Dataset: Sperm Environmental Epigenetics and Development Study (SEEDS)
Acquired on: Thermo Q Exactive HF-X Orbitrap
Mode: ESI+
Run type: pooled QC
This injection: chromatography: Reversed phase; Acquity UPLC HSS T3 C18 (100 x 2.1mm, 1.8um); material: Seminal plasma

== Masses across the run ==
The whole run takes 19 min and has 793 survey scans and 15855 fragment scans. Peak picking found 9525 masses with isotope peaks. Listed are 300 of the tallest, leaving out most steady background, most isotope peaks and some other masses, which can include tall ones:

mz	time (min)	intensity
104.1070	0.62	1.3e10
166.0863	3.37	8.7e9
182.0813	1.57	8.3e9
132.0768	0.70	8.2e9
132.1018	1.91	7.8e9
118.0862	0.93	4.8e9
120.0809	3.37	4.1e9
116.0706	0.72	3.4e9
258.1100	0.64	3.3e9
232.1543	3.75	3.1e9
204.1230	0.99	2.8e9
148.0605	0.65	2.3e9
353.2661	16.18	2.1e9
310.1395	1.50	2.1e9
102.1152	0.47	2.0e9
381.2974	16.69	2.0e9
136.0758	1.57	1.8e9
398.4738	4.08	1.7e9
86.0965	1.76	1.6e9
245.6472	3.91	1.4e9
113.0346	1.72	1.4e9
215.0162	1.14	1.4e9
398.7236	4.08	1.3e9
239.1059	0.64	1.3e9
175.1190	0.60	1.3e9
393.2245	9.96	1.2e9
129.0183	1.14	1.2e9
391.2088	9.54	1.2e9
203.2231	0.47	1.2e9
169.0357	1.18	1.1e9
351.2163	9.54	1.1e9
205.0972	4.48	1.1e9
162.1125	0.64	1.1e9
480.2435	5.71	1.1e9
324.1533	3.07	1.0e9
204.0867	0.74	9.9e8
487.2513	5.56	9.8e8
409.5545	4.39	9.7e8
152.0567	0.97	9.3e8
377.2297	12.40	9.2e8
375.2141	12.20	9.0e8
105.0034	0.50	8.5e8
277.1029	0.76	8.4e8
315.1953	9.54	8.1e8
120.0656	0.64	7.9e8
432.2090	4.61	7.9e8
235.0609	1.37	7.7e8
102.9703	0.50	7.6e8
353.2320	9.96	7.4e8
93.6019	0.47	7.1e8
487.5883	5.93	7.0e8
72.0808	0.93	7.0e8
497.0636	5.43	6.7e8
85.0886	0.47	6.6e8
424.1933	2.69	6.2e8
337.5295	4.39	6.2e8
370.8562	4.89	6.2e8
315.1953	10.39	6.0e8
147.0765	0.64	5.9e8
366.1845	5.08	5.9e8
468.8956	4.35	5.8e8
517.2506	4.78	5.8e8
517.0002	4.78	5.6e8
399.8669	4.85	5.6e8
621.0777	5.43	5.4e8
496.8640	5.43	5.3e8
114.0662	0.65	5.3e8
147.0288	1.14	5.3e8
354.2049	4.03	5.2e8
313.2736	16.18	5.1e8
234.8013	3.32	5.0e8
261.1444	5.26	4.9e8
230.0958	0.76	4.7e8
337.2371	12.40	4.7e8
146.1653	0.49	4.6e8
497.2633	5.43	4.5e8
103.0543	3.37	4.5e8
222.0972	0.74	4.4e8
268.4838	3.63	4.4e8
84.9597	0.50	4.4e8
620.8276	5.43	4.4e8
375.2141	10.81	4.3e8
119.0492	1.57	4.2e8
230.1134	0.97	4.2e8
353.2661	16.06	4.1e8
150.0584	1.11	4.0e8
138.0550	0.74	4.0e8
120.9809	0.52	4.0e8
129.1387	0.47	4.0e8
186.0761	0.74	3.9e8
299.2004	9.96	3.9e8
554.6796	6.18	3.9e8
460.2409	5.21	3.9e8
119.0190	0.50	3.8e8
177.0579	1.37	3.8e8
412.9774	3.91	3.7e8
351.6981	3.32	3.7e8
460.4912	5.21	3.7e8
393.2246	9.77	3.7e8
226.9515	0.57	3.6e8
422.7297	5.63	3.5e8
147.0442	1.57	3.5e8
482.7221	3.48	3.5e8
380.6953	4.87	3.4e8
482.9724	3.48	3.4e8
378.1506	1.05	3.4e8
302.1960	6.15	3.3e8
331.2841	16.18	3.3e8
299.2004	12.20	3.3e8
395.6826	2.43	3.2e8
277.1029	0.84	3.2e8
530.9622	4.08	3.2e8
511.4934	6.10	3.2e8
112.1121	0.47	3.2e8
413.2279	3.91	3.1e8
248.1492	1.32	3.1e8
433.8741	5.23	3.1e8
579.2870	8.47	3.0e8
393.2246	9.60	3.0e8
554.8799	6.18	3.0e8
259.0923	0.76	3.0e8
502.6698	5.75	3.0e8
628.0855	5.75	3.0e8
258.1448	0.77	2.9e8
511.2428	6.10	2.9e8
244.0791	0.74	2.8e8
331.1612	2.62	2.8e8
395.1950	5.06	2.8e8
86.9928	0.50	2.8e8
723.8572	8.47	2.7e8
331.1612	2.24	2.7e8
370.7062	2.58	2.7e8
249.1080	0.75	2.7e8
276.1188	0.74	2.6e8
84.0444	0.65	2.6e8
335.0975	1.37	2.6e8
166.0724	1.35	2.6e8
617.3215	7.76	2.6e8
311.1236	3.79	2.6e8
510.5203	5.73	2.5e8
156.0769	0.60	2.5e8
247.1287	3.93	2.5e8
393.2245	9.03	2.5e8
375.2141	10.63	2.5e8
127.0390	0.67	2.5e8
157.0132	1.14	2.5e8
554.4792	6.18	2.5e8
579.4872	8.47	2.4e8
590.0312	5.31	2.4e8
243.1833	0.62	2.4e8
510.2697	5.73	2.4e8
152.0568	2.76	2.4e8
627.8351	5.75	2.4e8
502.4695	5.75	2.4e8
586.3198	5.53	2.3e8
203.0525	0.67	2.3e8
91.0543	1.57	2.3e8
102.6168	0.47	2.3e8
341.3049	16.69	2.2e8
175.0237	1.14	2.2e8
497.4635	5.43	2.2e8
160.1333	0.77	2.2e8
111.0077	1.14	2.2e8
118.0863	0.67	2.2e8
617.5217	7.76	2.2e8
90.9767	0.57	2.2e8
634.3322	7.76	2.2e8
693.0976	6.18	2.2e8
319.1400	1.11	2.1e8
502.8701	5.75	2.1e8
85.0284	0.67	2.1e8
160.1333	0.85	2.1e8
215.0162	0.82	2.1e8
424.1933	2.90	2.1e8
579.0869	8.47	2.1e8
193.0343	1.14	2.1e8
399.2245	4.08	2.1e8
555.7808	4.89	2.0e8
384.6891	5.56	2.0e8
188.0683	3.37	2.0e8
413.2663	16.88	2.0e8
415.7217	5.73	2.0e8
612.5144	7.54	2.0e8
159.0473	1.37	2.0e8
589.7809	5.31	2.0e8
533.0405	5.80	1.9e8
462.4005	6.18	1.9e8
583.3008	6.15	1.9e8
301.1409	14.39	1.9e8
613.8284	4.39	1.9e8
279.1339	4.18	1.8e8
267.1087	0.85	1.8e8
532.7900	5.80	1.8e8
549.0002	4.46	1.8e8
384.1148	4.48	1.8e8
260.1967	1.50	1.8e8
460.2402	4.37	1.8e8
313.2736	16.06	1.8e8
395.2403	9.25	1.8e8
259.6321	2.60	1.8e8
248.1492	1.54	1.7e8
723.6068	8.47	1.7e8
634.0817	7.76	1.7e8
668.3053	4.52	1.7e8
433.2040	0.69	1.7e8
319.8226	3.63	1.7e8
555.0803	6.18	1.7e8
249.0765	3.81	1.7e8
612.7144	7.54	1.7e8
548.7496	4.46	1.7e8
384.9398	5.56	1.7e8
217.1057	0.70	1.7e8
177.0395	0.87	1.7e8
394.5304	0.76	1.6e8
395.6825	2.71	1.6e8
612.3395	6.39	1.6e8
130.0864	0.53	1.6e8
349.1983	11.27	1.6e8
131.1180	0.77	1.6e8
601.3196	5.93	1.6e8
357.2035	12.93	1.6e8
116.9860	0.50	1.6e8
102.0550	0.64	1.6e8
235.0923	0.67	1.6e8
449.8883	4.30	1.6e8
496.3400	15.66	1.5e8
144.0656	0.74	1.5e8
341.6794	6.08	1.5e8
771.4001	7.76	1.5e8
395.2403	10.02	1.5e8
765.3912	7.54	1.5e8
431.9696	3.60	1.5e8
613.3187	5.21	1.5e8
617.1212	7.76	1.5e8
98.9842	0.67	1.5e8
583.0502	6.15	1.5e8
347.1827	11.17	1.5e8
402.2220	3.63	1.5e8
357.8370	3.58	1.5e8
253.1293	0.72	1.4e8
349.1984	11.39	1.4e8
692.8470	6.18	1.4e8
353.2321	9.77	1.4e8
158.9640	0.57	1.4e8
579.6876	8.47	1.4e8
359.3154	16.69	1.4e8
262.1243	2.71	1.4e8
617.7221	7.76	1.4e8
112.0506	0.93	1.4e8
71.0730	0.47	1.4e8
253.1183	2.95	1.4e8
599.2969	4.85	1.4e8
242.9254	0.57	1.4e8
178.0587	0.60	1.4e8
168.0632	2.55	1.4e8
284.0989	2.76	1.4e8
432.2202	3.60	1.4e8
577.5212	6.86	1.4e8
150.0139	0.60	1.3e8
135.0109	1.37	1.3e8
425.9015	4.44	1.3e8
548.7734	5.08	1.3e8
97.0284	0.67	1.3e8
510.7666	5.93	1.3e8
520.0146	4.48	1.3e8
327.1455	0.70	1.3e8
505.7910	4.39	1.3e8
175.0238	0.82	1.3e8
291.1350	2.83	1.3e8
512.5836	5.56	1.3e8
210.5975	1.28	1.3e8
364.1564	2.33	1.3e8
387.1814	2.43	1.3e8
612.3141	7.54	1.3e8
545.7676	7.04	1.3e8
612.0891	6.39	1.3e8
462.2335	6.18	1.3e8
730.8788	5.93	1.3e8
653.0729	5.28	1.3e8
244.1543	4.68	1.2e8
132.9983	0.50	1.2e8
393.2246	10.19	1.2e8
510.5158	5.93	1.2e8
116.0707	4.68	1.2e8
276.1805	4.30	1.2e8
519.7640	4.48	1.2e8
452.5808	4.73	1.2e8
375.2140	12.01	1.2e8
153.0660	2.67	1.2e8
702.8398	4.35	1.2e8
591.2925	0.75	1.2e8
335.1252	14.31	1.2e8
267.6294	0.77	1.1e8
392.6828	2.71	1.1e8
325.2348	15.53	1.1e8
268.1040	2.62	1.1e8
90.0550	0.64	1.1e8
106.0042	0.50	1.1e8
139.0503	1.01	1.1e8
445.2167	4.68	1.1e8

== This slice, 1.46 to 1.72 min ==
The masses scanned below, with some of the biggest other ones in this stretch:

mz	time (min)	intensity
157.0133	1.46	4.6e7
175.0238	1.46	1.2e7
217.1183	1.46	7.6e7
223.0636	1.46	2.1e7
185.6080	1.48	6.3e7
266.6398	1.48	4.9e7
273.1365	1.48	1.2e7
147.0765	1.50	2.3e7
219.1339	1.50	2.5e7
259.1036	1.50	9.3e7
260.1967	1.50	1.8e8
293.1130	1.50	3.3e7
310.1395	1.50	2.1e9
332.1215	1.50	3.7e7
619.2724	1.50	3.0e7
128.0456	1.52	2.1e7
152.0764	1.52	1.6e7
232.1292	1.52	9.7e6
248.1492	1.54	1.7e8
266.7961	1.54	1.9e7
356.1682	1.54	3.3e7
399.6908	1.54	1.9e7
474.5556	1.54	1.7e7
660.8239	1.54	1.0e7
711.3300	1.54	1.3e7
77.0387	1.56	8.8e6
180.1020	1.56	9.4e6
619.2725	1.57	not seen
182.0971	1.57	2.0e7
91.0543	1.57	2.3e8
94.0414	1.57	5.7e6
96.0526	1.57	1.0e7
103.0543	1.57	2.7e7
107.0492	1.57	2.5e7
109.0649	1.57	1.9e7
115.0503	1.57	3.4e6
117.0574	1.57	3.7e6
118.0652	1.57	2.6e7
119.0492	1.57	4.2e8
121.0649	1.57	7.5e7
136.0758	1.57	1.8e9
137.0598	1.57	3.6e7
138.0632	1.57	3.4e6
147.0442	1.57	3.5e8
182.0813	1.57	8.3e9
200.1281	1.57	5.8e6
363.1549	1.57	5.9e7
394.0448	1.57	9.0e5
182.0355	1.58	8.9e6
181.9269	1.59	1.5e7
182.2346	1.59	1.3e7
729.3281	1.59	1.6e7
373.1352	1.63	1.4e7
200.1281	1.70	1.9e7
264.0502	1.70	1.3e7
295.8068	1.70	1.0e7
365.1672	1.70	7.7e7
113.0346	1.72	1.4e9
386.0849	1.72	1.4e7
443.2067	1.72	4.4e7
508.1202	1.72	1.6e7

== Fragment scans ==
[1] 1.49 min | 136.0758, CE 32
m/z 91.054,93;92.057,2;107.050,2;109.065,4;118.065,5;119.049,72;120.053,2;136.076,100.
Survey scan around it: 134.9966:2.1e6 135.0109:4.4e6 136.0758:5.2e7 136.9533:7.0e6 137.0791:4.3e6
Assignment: Composition C8H10NO+; not identified further. Possibly formed in the source.
Peak formulas, by exact mass:
  91.054 C7H7+ (loss of CH3NO)
  118.065 C8H8N+ (loss of H2O)
  119.049 C8H7O+ (loss of NH3)
  136.076 precursor

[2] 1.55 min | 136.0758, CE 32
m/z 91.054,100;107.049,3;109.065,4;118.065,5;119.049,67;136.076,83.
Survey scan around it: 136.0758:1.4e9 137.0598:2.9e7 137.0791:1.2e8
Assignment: Composition C8H10NO+; not identified further. Possibly formed in the source.
Peak formulas, by exact mass:
  91.054 C7H7+ (loss of CH3NO)
  118.065 C8H8N+ (loss of H2O)
  119.049 C8H7O+ (loss of NH3)
  136.076 precursor

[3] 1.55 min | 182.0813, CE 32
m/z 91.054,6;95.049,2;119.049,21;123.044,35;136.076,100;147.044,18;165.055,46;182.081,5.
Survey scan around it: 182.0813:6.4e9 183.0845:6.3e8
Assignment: Neutral formula C9H11NO3 ([M+H]+); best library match Tyrosine, SMILES NC(Cc1ccc(O)cc1)C(=O)O.
Peak formulas, by exact mass:
  91.054 C7H7+ (loss of C2H5NO3)
  95.049 C6H7O+ (loss of C3H5NO2)
  119.049 C8H7O+ (loss of CH5NO2)
  123.044 C7H7O2+ (loss of C2H5NO)
  136.076 C8H10NO+ (loss of CH2O2)
  147.044 C9H7O2+ (loss of H2O + NH3)
  165.055 C9H9O3+ (loss of NH3)
  182.081 precursor

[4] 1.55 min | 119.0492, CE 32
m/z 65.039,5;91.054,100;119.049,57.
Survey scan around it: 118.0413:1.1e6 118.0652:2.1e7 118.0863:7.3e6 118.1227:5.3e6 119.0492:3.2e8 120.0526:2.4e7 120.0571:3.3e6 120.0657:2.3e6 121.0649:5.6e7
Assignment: Elutes with scan 3, whose fragments include this mass, so it may be a piece formed before the scan. Going by this scan only: Composition C8H7O+; not identified further. Possibly formed in the source.
Peak formulas, by exact mass:
  65.039 C5H5+ (loss of C3H2O)
  91.054 C7H7+ (loss of CO)
  119.049 precursor

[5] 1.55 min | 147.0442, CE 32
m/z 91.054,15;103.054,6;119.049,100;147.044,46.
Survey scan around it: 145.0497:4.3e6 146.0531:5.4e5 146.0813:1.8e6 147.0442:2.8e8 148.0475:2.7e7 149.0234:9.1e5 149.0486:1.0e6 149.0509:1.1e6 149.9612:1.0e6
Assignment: Appears at about the same time as scan 3, which has this ion among its fragments, so it may be a piece broken off in the ion source. Without that clue: Composition C9H7O2+; not identified further. Possibly formed in the source.
Peak formulas, by exact mass:
  91.054 C7H7+ (loss of C2O2)
  103.054 C8H7+ (loss of CO2)
  119.049 C8H7O+ (loss of CO)
  147.044 precursor

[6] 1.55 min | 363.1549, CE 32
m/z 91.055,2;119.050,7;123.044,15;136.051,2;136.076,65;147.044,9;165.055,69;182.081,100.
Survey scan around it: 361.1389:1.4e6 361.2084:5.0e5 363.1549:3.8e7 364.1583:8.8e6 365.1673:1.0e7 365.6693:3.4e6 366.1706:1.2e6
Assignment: Elutes with scan 3, and together they fit one molecule, C9H11NO3, as [M+H]+ there and [2M+H]+ here. The ion is then C18H23N2O6+.
Peak formulas, by exact mass:
  119.050 C8H7O+
  123.044 C7H7O2+
  136.076 C8H10NO+
  147.044 C9H7O2+
  165.055 C9H9O3+
  182.081 C9H12NO3+

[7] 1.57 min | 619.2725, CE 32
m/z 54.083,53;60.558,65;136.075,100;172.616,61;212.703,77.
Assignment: Composition C28H39N6O10+; not identified further. This scan alone may not settle the call. Much of the strong signal is not assigned to this ion.

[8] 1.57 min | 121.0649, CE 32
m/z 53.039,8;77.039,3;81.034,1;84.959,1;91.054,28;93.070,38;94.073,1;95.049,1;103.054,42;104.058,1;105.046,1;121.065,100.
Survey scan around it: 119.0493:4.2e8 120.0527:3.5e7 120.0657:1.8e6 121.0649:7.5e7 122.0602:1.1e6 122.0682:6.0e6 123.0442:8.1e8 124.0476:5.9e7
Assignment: Composition C8H9O+; not identified further. Possibly formed in the source.
Peak formulas, by exact mass:
  53.039 C4H5+ (loss of C4H4O)
  77.039 C6H5+ (loss of C2H4O)
  91.054 C7H7+ (loss of CH2O)
  93.070 C7H9+ (loss of CO)
  103.054 C8H7+ (loss of H2O)
  121.065 precursor

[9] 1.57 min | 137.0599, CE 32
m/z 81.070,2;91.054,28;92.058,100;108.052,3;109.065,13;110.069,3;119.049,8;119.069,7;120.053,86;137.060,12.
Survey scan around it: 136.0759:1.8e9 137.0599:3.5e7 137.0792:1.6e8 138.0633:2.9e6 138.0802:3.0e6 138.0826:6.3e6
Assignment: Likely formula C8H8O2 ([M+H]+, ion C8H9O2+). Much of the strong signal is not assigned to this ion. The spectrum may be mixed.

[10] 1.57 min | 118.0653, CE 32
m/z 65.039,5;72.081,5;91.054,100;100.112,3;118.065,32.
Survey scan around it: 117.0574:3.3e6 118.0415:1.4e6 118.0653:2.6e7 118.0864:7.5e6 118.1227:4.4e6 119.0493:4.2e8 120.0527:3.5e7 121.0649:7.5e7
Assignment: Elutes with scan 1, and the two masses fit one molecule, C8H9NO, as [M+H]+ there and [M+H-H2O]+ here. The ion is then C8H8N+.
Peak formulas, by exact mass:
  65.039 C5H5+ (loss of C3H3N)
  91.054 C7H7+ (loss of HCN)
  118.065 precursor

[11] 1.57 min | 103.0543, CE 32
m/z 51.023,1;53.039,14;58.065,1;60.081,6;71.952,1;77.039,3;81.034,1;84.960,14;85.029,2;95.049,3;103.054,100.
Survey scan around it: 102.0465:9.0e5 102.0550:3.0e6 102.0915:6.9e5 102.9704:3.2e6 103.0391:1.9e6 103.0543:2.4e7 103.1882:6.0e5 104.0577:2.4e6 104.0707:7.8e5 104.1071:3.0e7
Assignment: Elutes with scan 8, whose fragments include this mass, so it may be a piece broken off in the ion source. From this scan alone: Composition C8H7+; not identified further.

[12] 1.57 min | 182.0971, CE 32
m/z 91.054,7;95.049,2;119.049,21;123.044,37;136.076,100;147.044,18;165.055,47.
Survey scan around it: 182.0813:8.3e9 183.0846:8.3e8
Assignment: Unassigned. The spectrum may be mixed.

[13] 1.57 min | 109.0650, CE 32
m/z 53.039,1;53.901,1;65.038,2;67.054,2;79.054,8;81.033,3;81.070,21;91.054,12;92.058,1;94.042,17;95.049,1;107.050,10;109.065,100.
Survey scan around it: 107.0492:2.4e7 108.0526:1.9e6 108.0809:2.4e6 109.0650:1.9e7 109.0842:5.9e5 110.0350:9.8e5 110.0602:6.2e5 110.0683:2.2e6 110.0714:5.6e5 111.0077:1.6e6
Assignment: Likely formula C7H8O ([M+H]+, ion C7H9O+).
Structure candidates for C7H8O [M+H]+, most likely first:
  p-cresol, Cc1ccc(O)cc1: 0.16
  O-Cresol, Cc1ccccc1O: 0.10
  Cc1cccc(O)c1: 0.05
  Benzyl alcohol, OCc1ccccc1: 0.04
  not listed: 0.65
Peak formulas, by exact mass:
  53.039 C4H5+ (loss of C3H4O)
  65.038 C5H5+ (loss of C2H4O)
  67.054 C5H7+ (loss of C2H2O)
  79.054 C6H7+ (loss of CH2O)
  81.033 C5H5O+ (loss of C2H4)
  81.070 C6H9+ (loss of CO)
  91.054 C7H7+ (loss of H2O)
  94.042 C6H6O+•
  95.049 C6H7O+ (loss of CH2)
  109.065 precursor

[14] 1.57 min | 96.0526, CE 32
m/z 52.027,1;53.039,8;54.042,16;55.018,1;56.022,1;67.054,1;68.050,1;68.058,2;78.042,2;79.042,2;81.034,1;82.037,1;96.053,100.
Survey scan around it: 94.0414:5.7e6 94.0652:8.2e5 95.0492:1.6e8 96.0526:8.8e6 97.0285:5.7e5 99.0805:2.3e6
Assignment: Composition C6H7O+; not identified further. The selected precursor is its M+1 isotope peak.

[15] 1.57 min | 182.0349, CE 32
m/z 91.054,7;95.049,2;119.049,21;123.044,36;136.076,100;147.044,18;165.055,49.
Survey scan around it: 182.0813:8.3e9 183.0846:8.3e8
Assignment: By mass alone: 91.054 C7H7+. The spectrum may be mixed.

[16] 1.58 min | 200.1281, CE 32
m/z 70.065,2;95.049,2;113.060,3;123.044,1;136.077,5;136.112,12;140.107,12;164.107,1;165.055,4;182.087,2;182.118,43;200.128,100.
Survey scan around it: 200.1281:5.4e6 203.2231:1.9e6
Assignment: Likely formula C10H17NO3 ([M+H]+, ion C10H18NO3+).
Structure candidates for C10H17NO3 [M+H]+, most likely first:
  O=C(O)CC1(O)CCN2CCCC2C1: 0.15
  not listed: 0.85
Peak formulas, by exact mass:
  70.065 C4H8N+
  95.049 C6H7O+
  113.060 C6H9O2+ (loss of C4H9NO)
  136.077 C8H10NO+
  136.112 C9H14N+ (loss of CH2O2 + H2O)
  140.107 C8H14NO+ (loss of C2H4O2)
  182.118 C10H16NO2+ (loss of H2O)
  200.128 precursor

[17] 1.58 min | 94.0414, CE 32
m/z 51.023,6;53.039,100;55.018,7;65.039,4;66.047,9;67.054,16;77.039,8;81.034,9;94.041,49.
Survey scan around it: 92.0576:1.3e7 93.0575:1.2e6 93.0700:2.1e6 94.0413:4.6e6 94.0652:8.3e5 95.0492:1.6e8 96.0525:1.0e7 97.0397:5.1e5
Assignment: By mass alone: 81.034 C5H5O+, 77.039 C6H5+, 55.018 C3H3O+, 53.039 C4H5+, 51.023 C4H3+.

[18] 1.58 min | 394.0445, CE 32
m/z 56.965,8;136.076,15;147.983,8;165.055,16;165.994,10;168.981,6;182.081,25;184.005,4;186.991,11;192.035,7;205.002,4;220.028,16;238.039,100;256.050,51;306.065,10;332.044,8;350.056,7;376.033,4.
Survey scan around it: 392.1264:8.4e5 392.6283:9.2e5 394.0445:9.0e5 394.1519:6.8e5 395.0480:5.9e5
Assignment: By mass alone: 136.076 C8H10NO+. Commonly read as 136.076 (tyrosine immonium), though other structures fit.

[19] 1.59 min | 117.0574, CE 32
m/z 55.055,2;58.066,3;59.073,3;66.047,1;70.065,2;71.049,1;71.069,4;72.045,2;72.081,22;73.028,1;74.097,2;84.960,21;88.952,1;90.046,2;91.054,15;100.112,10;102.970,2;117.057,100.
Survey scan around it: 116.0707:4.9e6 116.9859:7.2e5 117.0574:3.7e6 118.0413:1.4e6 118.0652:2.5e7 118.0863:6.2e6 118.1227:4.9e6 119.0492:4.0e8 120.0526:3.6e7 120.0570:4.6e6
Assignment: Not annotated.

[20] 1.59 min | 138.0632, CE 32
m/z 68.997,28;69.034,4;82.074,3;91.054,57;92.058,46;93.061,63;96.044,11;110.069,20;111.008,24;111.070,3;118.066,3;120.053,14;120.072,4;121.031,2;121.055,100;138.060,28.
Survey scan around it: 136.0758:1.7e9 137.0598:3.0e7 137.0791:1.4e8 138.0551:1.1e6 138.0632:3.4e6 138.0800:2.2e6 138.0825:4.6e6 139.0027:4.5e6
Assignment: Composition C8H9O2+; not identified further. The selected precursor is its M+1 isotope peak. The spectrum may be mixed.

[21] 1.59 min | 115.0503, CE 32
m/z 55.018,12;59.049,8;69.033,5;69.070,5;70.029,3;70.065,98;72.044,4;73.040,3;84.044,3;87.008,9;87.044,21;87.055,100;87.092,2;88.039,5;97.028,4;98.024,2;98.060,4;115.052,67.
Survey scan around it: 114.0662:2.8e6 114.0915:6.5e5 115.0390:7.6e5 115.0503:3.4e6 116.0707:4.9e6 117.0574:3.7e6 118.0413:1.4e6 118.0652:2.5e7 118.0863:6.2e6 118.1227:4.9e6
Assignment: Mass differences fit CO to 87.055. By mass alone: 87.055 C3H7N2O+, 87.044 C4H7O2+, 59.049 C3H7O+, 55.018 C3H3O+.

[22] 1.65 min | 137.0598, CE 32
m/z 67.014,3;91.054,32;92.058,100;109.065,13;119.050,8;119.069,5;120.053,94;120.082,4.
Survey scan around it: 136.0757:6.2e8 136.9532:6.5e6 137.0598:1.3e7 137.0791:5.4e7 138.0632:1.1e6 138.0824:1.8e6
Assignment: Likely formula C8H8O2 ([M+H]+, ion C8H9O2+). Much of the strong signal is not assigned to this ion. The spectrum may be mixed.

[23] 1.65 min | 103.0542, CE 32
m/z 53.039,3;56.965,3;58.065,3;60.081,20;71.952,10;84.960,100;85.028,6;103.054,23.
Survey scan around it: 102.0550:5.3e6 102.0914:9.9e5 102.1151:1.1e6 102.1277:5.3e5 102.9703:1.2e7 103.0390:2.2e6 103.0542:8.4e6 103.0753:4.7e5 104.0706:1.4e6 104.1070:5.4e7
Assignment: Appears at about the same time as scan 8, which has this ion among its fragments, so it may be a piece broken off in the ion source. Going by this scan only: Composition C8H7+; not identified further. This scan alone may not settle the call. Much of the strong signal is not assigned to this ion. The spectrum may be mixed.

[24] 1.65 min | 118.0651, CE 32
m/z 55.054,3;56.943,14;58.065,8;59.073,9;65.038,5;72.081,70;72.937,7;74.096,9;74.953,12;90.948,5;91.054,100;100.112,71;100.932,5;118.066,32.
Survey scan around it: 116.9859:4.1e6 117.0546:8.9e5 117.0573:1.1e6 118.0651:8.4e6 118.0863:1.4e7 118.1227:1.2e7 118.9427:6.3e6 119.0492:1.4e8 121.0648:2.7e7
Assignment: Elutes with scan 1, and together they fit one molecule, C8H9NO, as [M+H]+ there and [M+H-H2O]+ here. That would make the ion C8H8N+.

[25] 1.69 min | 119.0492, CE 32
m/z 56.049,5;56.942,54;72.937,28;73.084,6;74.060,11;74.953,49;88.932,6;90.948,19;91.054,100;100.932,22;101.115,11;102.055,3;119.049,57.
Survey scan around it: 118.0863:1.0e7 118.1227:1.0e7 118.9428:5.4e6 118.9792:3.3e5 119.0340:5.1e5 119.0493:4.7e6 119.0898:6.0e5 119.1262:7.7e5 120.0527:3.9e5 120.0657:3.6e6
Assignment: Comes out with scan 3, whose fragments include this mass, so it may be a piece formed before the scan. From this scan alone: Best ion formula, uncertain: C8H7O+. Possibly formed in the source. The spectrum may be mixed.

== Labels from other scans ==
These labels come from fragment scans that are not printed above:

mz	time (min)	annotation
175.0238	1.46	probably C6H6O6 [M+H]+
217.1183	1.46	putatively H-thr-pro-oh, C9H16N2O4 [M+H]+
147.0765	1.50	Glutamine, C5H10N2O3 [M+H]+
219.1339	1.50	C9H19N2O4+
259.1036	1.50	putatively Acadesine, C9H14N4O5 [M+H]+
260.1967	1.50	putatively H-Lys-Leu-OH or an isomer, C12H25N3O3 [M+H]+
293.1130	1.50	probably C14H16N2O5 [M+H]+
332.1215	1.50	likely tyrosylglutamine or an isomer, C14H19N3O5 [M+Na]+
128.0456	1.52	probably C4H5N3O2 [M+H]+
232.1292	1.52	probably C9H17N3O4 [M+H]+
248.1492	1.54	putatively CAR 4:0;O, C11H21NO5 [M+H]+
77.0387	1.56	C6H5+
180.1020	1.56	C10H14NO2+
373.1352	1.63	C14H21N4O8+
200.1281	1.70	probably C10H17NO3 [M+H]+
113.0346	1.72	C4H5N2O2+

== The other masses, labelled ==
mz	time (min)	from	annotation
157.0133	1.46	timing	probably [M+H-H2O]+ of the molecule that gives 175.0238 (C6H6O6)
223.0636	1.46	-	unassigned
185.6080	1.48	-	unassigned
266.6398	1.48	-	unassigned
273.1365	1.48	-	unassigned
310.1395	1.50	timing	probably [M+H]+ of the molecule that gives 332.1215 (likely tyrosylglutamine or an isomer)
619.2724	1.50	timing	probably [2M+H]+ of the molecule that gives 332.1215 (likely tyrosylglutamine or an isomer)
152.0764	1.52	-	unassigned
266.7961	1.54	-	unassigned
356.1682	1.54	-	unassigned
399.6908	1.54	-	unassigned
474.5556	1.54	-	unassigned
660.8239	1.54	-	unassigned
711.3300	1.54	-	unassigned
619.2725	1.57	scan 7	probably C28H39N6O10+ (the spectrum may be mixed) (not in the survey scan, so doubtful)
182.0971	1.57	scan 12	unassigned
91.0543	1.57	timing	probably [M+H-H2O]+ of the molecule that gives 109.0649 (C7H8O)
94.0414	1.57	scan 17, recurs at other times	unassigned (perhaps background, or a peak's tail)
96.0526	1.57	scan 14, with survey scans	probably an isotope peak of 95.0492
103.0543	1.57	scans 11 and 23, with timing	C8H7+, probably an in-source fragment of the molecule that gives 121.0649 (C8H9O+)
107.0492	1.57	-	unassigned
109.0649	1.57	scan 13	probably C7H8O [M+H]+
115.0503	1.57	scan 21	unassigned
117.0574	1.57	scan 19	unassigned
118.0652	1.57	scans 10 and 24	C8H8N+
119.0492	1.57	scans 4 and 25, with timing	C8H7O+, probably an in-source fragment of the molecule that gives 182.0813 (putatively Tyrosine)
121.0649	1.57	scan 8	C8H9O+
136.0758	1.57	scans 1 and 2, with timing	C8H10NO+, probably an in-source fragment of the molecule that gives 182.0813 (putatively Tyrosine)
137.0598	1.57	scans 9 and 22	probably C8H8O2 [M+H]+ (the spectrum may be mixed)
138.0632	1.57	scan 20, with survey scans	probably an isotope peak of 137.0598
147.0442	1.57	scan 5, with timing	C9H7O2+, probably an in-source fragment of the molecule that gives 182.0813 (putatively Tyrosine)
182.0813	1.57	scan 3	putatively Tyrosine, C9H11NO3 [M+H]+
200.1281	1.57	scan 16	probably C10H17NO3 [M+H]+
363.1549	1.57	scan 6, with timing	probably [2M+H]+ of the molecule that gives 182.0813 (putatively Tyrosine)
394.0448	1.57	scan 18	unassigned
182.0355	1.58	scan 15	unassigned
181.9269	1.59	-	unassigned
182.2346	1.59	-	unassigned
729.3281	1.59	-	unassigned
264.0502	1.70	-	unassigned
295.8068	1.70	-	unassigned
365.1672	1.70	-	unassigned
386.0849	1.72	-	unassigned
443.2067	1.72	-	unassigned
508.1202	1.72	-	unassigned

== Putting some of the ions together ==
- At 1.46 min, 2 masses probably come from one molecule, C6H6O6: 175.0238 [M+H]+ and 157.0133 [M+H-H2O]+.
- At 1.50 min, 3 masses probably come from one molecule, likely tyrosylglutamine or an isomer (C14H19N3O5): 332.1215 [M+Na]+, 310.1395 [M+H]+ and 619.2724 [2M+H]+.
- At 1.57 min, 5 masses probably come from one molecule, putatively Tyrosine (C9H11NO3): 182.0813 [M+H]+, 363.1549 [2M+H]+, 119.0492 fragment, 136.0758 fragment and 147.0442 fragment.
- At 1.57 min, 2 masses probably come from one molecule, C7H8O: 109.0649 [M+H]+ and 91.0543 [M+H-H2O]+.